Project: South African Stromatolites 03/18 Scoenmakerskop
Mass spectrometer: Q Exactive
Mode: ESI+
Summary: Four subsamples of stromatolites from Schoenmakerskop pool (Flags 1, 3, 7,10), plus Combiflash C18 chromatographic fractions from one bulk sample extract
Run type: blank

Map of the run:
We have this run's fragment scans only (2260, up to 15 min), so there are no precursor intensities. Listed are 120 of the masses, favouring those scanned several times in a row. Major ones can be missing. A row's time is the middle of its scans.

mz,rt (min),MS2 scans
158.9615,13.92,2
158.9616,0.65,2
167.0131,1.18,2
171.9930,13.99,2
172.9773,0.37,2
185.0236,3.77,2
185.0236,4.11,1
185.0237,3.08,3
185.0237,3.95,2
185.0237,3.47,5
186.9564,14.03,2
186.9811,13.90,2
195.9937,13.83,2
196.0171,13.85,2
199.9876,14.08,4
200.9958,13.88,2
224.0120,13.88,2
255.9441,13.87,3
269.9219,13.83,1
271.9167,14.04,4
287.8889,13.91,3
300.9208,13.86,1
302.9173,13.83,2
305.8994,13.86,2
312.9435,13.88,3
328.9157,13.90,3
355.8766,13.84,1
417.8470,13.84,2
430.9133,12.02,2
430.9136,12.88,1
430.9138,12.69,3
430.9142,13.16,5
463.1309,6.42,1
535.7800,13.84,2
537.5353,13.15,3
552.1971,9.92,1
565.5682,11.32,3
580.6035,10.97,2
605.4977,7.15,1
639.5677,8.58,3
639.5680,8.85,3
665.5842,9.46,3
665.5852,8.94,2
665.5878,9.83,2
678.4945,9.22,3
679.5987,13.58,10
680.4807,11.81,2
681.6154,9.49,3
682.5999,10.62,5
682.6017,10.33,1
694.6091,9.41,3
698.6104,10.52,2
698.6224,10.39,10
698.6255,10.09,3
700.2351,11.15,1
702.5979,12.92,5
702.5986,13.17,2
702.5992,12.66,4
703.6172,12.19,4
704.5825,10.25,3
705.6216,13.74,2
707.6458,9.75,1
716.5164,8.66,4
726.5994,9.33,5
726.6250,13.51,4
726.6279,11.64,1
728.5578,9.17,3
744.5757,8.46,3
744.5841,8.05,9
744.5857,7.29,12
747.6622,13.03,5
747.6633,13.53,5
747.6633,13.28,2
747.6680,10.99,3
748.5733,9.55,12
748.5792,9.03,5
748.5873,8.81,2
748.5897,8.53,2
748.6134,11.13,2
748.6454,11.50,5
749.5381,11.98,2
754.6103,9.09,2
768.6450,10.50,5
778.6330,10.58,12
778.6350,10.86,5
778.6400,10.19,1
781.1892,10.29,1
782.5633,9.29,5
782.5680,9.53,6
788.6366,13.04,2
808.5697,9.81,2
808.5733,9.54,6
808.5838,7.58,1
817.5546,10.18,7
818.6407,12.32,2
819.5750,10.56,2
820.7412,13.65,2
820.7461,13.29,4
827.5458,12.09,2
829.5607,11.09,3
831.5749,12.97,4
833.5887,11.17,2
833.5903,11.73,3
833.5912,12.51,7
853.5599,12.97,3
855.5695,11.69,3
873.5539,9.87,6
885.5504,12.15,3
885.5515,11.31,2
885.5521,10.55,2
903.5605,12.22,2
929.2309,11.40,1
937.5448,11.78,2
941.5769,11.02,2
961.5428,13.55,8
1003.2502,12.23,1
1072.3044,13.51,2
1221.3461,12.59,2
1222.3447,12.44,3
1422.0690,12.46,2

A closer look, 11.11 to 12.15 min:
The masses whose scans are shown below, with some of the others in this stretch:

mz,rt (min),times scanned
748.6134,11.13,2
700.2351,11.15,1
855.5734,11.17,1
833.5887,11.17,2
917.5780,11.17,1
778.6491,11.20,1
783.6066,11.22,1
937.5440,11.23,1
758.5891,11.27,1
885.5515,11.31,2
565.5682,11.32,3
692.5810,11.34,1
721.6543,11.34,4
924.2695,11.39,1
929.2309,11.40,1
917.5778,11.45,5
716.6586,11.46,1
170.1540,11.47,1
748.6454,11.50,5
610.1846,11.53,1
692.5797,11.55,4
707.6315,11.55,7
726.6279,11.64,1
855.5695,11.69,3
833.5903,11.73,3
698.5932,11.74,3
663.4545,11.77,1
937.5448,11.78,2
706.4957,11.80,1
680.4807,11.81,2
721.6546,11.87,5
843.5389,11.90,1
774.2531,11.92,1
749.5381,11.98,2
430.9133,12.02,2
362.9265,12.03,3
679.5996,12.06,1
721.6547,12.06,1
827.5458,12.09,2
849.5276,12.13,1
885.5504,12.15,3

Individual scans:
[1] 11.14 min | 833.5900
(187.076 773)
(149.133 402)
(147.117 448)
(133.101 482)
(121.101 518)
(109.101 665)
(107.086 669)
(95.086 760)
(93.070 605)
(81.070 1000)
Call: By mass alone: 149.133 C11H17+, 147.117 C11H15+, 133.101 C10H13+, 121.101 C9H13+, 109.101 C8H13+, 107.086 C8H11+, 95.086 C7H11+, 93.070 C7H9+, 81.070 C6H9+. Formula: undetermined. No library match.

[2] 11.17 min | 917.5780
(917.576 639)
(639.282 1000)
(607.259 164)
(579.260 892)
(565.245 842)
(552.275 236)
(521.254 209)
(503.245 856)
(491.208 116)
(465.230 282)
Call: Tentative composition C56H77N4O7+. Estimated probability 0.54.
Candidates for C56H76N4O7 [M+H]+, with the chance of each:
  C=Cc1c(C)c2cc3nc(c4c5nc(cc6[nH]c(cc1[nH]2)c(C)c6CC)C(C)=C5C(=O)OC4(OC)C(=O)OC)C(CCC(=O)OCC=C(C)CCCC(C)CCCC(C)CCCC(C)C)C3C: 0.27
  C=Cc1c2[nH]c(c1C)C=C1N=C(C(=C(O)C(=O)OC)C3=NC(=CC4=NC(=C2)C(C)=C4CC)C(C)=C3C(=O)OC)C(CCC(=O)OCC=C(C)CCCC(C)CCCC(C)CCCC(C)C)C1C: 0.04
  not listed: 0.69
Peak assignments:
  565.245 C33H33N4O5+
  579.260 C34H35N4O5+
  607.259 C35H35N4O6+
  639.282 C36H39N4O7+
  917.576 C56H77N4O7+ (precursor)

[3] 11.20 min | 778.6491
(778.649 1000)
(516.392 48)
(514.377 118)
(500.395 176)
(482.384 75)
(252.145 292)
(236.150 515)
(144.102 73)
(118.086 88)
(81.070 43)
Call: By mass alone: 118.086 C5H12NO2+, 81.070 C6H9+. Formula: undetermined. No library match.

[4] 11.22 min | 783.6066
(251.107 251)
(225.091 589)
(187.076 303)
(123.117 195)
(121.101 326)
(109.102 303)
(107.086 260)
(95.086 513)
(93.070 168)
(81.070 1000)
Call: By mass alone: 123.117 C9H15+, 121.101 C9H13+, 109.102 C8H13+, 107.086 C8H11+, 95.086 C7H11+, 93.070 C7H9+, 81.070 C6H9+. Formula: undetermined. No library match.

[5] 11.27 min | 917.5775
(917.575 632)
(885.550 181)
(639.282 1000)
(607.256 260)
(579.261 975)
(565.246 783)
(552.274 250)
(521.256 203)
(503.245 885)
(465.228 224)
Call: Tentative composition C56H77N4O7+. Estimated probability 0.54.
Candidates for C56H76N4O7 [M+H]+, with the chance of each:
  C=Cc1c(C)c2cc3nc(c4c5nc(cc6[nH]c(cc1[nH]2)c(C)c6CC)C(C)=C5C(=O)OC4(OC)C(=O)OC)C(CCC(=O)OCC=C(C)CCCC(C)CCCC(C)CCCC(C)C)C3C: 0.27
  C=Cc1c2[nH]c(c1C)C=C1N=C(C(=C(O)C(=O)OC)C3=NC(=CC4=NC(=C2)C(C)=C4CC)C(C)=C3C(=O)OC)C(CCC(=O)OCC=C(C)CCCC(C)CCCC(C)CCCC(C)C)C1C: 0.04
  not listed: 0.69
Peak assignments:
  565.246 C33H33N4O5+
  579.261 C34H35N4O5+
  607.256 C35H35N4O6+
  639.282 C36H39N4O7+
  885.550 C55H73N4O6+ loss of CH4O
  917.575 C56H77N4O7+ (precursor)

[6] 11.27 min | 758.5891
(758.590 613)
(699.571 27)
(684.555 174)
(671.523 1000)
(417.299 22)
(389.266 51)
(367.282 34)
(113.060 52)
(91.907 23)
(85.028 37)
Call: Ranked ion formulas (unconfirmed): C46H80NO7+ 0.09. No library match.

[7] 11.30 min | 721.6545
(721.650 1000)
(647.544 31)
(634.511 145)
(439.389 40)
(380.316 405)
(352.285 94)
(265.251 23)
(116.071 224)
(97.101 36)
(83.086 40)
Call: By mass alone: 116.071 C5H10NO2+, 97.101 C7H13+, 83.086 C6H11+. Formula: undetermined. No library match.

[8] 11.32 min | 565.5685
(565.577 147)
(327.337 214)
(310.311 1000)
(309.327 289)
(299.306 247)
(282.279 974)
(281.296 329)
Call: [M+H]+ of C36H72N2O2; probably N-[2-(hexadecanoylamino)ethyl]octadecanamide, CCCCCCCCCCCCCCCCCC(=O)NCCNC(=O)CCCCCCCCCCCCCCC or a near isomer. Estimated probability 0.73. Class: Fatty Acyls.
Peak assignments:
  281.296 C18H37N2+
  282.279 C18H36NO+
  299.306 C18H39N2O+
  309.327 C20H41N2+
  310.311 C20H40NO+
  327.337 C20H43N2O+

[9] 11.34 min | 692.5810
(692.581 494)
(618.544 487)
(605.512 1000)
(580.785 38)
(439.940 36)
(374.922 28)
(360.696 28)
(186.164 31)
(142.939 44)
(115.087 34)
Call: Likely inorganic or metal-containing ion. Estimated probability 0.80.

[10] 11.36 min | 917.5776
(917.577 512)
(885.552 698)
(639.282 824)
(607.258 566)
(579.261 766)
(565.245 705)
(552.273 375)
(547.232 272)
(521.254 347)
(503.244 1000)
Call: Tentative composition C56H77N4O7+. Estimated probability 0.54.
Candidates for C56H76N4O7 [M+H]+, with the chance of each:
  C=Cc1c(C)c2cc3nc(c4c5nc(cc6[nH]c(cc1[nH]2)c(C)c6CC)C(C)=C5C(=O)OC4(OC)C(=O)OC)C(CCC(=O)OCC=C(C)CCCC(C)CCCC(C)CCCC(C)C)C3C: 0.27
  C=Cc1c2[nH]c(c1C)C=C1N=C(C(=C(O)C(=O)OC)C3=NC(=CC4=NC(=C2)C(C)=C4CC)C(C)=C3C(=O)OC)C(CCC(=O)OCC=C(C)CCCC(C)CCCC(C)CCCC(C)C)C1C: 0.04
  not listed: 0.69
Peak assignments:
  547.232 C33H31N4O4+
  565.245 C33H33N4O5+
  579.261 C34H35N4O5+
  607.258 C35H35N4O6+
  639.282 C36H39N4O7+
  885.552 C55H73N4O6+ loss of CH4O
  917.577 C56H77N4O7+ (precursor)

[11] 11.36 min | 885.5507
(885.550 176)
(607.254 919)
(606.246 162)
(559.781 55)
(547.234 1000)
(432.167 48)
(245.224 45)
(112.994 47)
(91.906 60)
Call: Likely formula C55H72N4O6 ([M+H]+, ion C55H73N4O6+). Estimated probability 0.83. Class: Tetrapyrroles and derivatives.
Candidates for C55H72N4O6 [M+H]+, with the chance of each:
  Pheophytin-b, C=Cc1c(C)c2cc3nc(c4c5[nH]c(cc6nc(cc1[nH]2)C(C=O)=C6CC)c(C)c5C(=O)C4C(=O)OC)C(CCC(=O)OCC=C(C)CCCC(C)CCCC(C)CCCC(C)C)C3C: 0.56
  not listed: 0.44
Peak assignments:
  245.224 C13H29N2O2+
  547.234 C33H31N4O4+
  607.254 C35H35N4O6+
  885.550 C55H73N4O6+ (precursor)

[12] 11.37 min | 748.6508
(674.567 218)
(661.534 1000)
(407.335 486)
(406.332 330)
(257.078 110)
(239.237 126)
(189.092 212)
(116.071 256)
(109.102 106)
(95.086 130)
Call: By mass alone: 116.071 C5H10NO2+, 109.102 C8H13+, 95.086 C7H11+. Formula: undetermined. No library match.

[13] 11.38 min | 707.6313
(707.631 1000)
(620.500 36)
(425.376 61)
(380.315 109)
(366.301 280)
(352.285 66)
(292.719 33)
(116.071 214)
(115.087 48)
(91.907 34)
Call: By mass alone: 116.071 C5H10NO2+, 115.087 C5H11N2O+. Ranked ion formulas (unconfirmed): C43H83N2O5+ 0.12. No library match.

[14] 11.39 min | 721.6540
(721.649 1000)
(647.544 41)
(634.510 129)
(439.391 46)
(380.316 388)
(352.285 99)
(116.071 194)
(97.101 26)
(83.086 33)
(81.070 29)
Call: By mass alone: 116.071 C5H10NO2+, 97.101 C7H13+, 83.086 C6H11+, 81.070 C6H9+. Formula: undetermined. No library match.

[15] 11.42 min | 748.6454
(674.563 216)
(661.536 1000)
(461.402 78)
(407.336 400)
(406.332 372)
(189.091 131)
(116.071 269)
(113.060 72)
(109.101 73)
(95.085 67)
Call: By mass alone: 116.071 C5H10NO2+, 109.101 C8H13+, 95.085 C7H11+. Formula: undetermined. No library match.

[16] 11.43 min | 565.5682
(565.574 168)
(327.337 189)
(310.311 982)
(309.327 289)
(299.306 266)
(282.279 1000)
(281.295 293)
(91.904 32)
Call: [M+H]+ of C36H72N2O2; probably N-[2-(hexadecanoylamino)ethyl]octadecanamide, CCCCCCCCCCCCCCCCCC(=O)NCCNC(=O)CCCCCCCCCCCCCCC or a near isomer. Estimated probability 0.73. Class: Fatty Acyls.
Peak assignments:
  281.295 C18H37N2+
  282.279 C18H36NO+
  299.306 C18H39N2O+
  309.327 C20H41N2+
  310.311 C20H40NO+
  327.337 C20H43N2O+
  565.574 C36H73N2O2+ (precursor)

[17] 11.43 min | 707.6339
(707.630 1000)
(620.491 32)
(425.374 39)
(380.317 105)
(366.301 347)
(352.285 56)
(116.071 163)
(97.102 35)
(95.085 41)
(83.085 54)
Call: By mass alone: 116.071 C5H10NO2+, 97.102 C7H13+, 95.085 C7H11+, 83.085 C6H11+. Formula: undetermined. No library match.

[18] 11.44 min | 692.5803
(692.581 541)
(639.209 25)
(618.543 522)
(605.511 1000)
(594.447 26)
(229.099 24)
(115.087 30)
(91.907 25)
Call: Likely inorganic or metal-containing ion. Estimated probability 0.80.

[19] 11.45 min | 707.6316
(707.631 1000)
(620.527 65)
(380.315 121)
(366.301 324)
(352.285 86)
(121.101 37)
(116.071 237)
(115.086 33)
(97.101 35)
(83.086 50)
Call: By mass alone: 121.101 C9H13+, 116.071 C5H10NO2+, 115.086 C5H11N2O+, 97.101 C7H13+, 83.086 C6H11+. Ranked ion formulas (unconfirmed): C43H83N2O5+ 0.25. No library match.

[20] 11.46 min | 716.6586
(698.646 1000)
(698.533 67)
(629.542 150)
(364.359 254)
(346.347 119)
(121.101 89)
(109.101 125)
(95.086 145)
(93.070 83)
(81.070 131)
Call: Tentative composition C46H86NO4+. Estimated probability 0.77.
Peak assignments:
  81.070 C6H9+
  93.070 C7H9+
  95.086 C7H11+
  109.101 C8H13+
  121.101 C9H13+
  346.347 C24H44N+
  364.359 C24H46NO+
  698.646 C46H84NO3+ loss of H2O

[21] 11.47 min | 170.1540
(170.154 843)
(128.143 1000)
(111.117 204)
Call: Likely formula C10H19NO ([M+H]+, ion C10H20NO+). Estimated probability 0.90.
Peak assignments:
  111.117 C8H15+ loss of C2H5NO
  128.143 C8H18N+ loss of C2H2O
  170.154 C10H20NO+ (precursor)

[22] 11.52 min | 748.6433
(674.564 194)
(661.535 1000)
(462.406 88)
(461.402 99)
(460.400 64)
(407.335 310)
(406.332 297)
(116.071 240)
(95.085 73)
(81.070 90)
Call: By mass alone: 116.071 C5H10NO2+, 95.085 C7H11+, 81.070 C6H9+. Formula: undetermined. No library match.

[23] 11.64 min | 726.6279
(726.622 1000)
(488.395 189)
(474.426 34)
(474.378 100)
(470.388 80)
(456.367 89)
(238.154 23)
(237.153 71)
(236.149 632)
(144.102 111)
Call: DGTS or DGTA betaine lipid; DGTS 33:0; C43H83NO7; [M+H]+. Sum composition; the individual chains are not resolved.
Peak assignments:
  144.102 C7H14NO2+
  236.149 C10H22NO5+
  456.367 C26H50NO5+
  470.388 C27H52NO5+
  474.378 C26H52NO6+
  488.395 C27H54NO6+
  726.622 C43H84NO7+ (precursor)

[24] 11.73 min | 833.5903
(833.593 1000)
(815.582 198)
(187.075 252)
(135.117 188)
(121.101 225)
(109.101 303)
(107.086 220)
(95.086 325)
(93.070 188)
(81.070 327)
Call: Neutral losses: H2O to 815.582. By mass alone: 135.117 C10H15+, 121.101 C9H13+, 109.101 C8H13+, 107.086 C8H11+, 95.086 C7H11+, 93.070 C7H9+, 81.070 C6H9+. Formula: undetermined. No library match.

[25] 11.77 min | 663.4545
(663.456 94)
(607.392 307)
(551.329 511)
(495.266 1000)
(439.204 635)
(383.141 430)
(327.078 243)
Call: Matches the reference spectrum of Tris(2,4-di-tert-butylphenyl)phosphate. Formula C42H63O4P, ion [M+H]+, structure CC(C)(C)c1ccc(OP(=O)(Oc2ccc(C(C)(C)C)cc2C(C)(C)C)Oc2ccc(C(C)(C)C)cc2C(C)(C)C)c(C(C)(C)C)c1. Belongs to Organic acids and derivatives / Organic phosphoric acids and derivatives.
Peak assignments:
  383.141 C22H24O4P+
  439.204 C26H32O4P+
  495.266 C30H40O4P+ loss of C12H24
  551.329 C34H48O4P+ loss of C8H16
  607.392 C38H56O4P+ loss of C4H8
  663.456 C42H64O4P+ (precursor)

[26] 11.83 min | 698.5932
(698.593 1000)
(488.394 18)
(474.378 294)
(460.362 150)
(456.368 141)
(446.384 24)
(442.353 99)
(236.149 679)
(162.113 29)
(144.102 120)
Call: DGTS 31:0, C41H79NO7, [M+H]+; DGTS or DGTA betaine lipid by its class-specific fragments. Only the total of carbons and double bonds is known.
Peak assignments:
  144.102 C7H14NO2+
  162.113 C7H16NO3+
  236.149 C10H22NO5+
  442.353 C25H48NO5+
  456.368 C26H50NO5+
  460.362 C25H50NO6+
  474.378 C26H52NO6+
  698.593 C41H80NO7+ (precursor)

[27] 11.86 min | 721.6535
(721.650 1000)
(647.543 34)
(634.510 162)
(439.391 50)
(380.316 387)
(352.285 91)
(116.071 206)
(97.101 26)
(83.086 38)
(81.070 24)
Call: By mass alone: 116.071 C5H10NO2+, 97.101 C7H13+, 83.086 C6H11+, 81.070 C6H9+. Formula: undetermined. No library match.

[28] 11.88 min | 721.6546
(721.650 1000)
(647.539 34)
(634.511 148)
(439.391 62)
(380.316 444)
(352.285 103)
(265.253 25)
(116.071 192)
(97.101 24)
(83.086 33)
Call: By mass alone: 116.071 C5H10NO2+, 97.101 C7H13+, 83.086 C6H11+. Formula: undetermined. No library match.

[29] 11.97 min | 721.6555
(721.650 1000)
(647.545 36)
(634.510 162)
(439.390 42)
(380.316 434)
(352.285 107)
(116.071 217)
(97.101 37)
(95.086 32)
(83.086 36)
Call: By mass alone: 116.071 C5H10NO2+, 97.101 C7H13+, 95.086 C7H11+, 83.086 C6H11+. Formula: undetermined. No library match.

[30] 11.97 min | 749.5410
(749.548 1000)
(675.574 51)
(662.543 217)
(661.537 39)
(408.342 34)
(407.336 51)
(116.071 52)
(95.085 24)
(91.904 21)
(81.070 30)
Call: By mass alone: 116.071 C5H10NO2+, 95.085 C7H11+, 81.070 C6H9+. Formula: undetermined. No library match.

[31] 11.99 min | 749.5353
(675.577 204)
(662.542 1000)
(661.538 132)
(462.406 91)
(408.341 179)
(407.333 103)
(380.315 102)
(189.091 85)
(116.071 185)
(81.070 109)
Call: Tentative composition C42H78KO8+. Another ion of the same compound would help confirm this.

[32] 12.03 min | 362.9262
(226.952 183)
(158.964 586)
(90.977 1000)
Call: Likely salt cluster ion. Estimated probability 0.80.

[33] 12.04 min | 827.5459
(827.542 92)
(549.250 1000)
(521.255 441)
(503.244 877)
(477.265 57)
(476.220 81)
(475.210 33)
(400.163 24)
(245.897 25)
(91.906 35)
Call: Tentative composition C53H71N4O4+. Estimated probability 0.66.
Candidates for C53H70N4O4 [M+H]+, with the chance of each:
  C=Cc1c(C)c2cc3nc(c4c5[nH]c(cc6nc(cc1[nH]2)C(C)=C6CC)c(C)c5C(=O)C4=O)C(CCC(=O)OCC=C(C)CCCC(C)CCCC(C)CCCC(C)C)C3C (in silico): 0.08
  C=Cc1c(C)c2cc3nc(c4c5[nH]c(cc6nc(cc1[nH]2)C(C=O)=C6CC)c(C)c5C(=O)C4)C(CCC(=O)OCC=C(C)CCCC(C)CCCC(C)CCCC(C)C)C3C (in silico): 0.07
  not listed: 0.85
Peak assignments:
  476.220 C32H30NO3+
  477.265 C31H33N4O+
  503.244 C32H31N4O2+
  521.255 C32H33N4O3+
  549.250 C33H33N4O4+
  827.542 C53H71N4O4+ (precursor)

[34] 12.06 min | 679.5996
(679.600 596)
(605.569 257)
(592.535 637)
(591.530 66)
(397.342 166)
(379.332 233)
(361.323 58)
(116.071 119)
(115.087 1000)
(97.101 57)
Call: Likely formula C41H78N2O5 ([M+H]+, ion C41H79N2O5+). Estimated probability 0.88. Class: Carboxylic acids and derivatives.
Candidates for C41H78N2O5 [M+H]+, with the chance of each:
  CCCCCCCCC=CCCCCCCCC(=O)OC(CCCCCCCCCCCCCCC)CC(=O)NC(CCCN)C(=O)O (in silico): 0.10
  CCCCCCCCC=CCCCCCCCC(=O)OC(CCCCCCCCC)CCCCCCCC(=O)NC(CCCN)C(=O)O: 0.10
  not listed: 0.80
Peak assignments:
  97.101 C7H13+
  115.087 C5H11N2O+
  116.071 C5H10NO2+
  361.323 C23H41N2O+
  379.332 C23H43N2O2+
  397.342 C23H45N2O3+
  591.530 C40H67N2O+
  679.600 C41H79N2O5+ (precursor)

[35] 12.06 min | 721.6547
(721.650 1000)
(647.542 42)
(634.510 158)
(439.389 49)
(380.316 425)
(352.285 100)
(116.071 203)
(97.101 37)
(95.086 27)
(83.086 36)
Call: By mass alone: 116.071 C5H10NO2+, 97.101 C7H13+, 95.086 C7H11+, 83.086 C6H11+. Formula: undetermined. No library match.

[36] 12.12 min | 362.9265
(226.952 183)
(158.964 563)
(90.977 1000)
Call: Likely salt cluster ion. Estimated probability 0.80.

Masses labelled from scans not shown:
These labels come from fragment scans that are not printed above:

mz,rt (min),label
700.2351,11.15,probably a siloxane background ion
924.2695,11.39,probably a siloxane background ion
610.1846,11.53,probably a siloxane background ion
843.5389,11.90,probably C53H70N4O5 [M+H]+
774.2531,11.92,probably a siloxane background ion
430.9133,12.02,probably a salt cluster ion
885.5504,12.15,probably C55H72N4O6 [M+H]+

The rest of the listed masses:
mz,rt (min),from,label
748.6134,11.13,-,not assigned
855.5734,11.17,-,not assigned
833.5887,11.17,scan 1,not assigned
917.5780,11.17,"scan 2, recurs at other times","tentatively C56H77N4O7+ (perhaps background, or a peak's tail)"
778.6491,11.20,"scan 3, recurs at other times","not assigned (perhaps background, or a peak's tail)"
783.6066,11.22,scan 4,not assigned
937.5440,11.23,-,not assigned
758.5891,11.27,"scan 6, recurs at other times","not assigned (perhaps background, or a peak's tail)"
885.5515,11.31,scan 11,probably C55H72N4O6 [M+H]+
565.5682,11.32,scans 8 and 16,"likely N-[2-(hexadecanoylamino)ethyl]octadecanamide or an isomer, C36H72N2O2 [M+H]+, usually a lab contaminant"
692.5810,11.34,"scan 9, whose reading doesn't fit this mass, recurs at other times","not assigned (perhaps background, or a peak's tail)"
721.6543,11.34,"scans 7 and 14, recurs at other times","not assigned (perhaps background, or a peak's tail)"
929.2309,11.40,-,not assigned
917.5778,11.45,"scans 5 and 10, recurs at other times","tentatively C56H77N4O7+ (perhaps background, or a peak's tail)"
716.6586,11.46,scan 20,tentatively C46H86NO4+
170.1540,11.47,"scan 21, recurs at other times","probably C10H19NO [M+H]+ (perhaps background, or a peak's tail)"
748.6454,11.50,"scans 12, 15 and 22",not assigned
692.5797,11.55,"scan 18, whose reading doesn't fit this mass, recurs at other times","not assigned (perhaps background, or a peak's tail)"
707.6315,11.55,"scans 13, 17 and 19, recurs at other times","not assigned (perhaps background, or a peak's tail)"
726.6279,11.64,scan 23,"DGTS 33:0, C43H83NO7 [M+H]+"
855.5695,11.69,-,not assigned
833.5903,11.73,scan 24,not assigned
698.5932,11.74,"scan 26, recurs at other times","DGTS 31:0, C41H79NO7 [M+H]+ (perhaps background, or a peak's tail)"
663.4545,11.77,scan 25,"putatively Tris(2,4-di-tert-butylphenyl)phosphate, C42H63O4P [M+H]+, usually a lab contaminant"
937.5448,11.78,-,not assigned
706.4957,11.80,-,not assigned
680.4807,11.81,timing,"probably [M+NH4]+ of the molecule that gives 663.4545 (putatively Tris(2,4-di-tert-butylphenyl)phosphate), usually a lab contaminant"
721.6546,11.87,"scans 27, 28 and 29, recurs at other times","not assigned (perhaps background, or a peak's tail)"
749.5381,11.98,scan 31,tentatively C42H78KO8+
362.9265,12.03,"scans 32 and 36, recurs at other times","probably a salt cluster ion (perhaps background, or a peak's tail)"
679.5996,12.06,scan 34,probably C41H78N2O5 [M+H]+
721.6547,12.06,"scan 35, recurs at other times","not assigned (perhaps background, or a peak's tail)"
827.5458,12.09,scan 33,tentatively C53H71N4O4+
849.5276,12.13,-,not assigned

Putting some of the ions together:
- At 11.77 min, 2 masses probably come from one molecule, putatively Tris(2,4-di-tert-butylphenyl)phosphate (C42H63O4P), usually a lab contaminant: 663.4545 [M+H]+ and 680.4807 [M+NH4]+.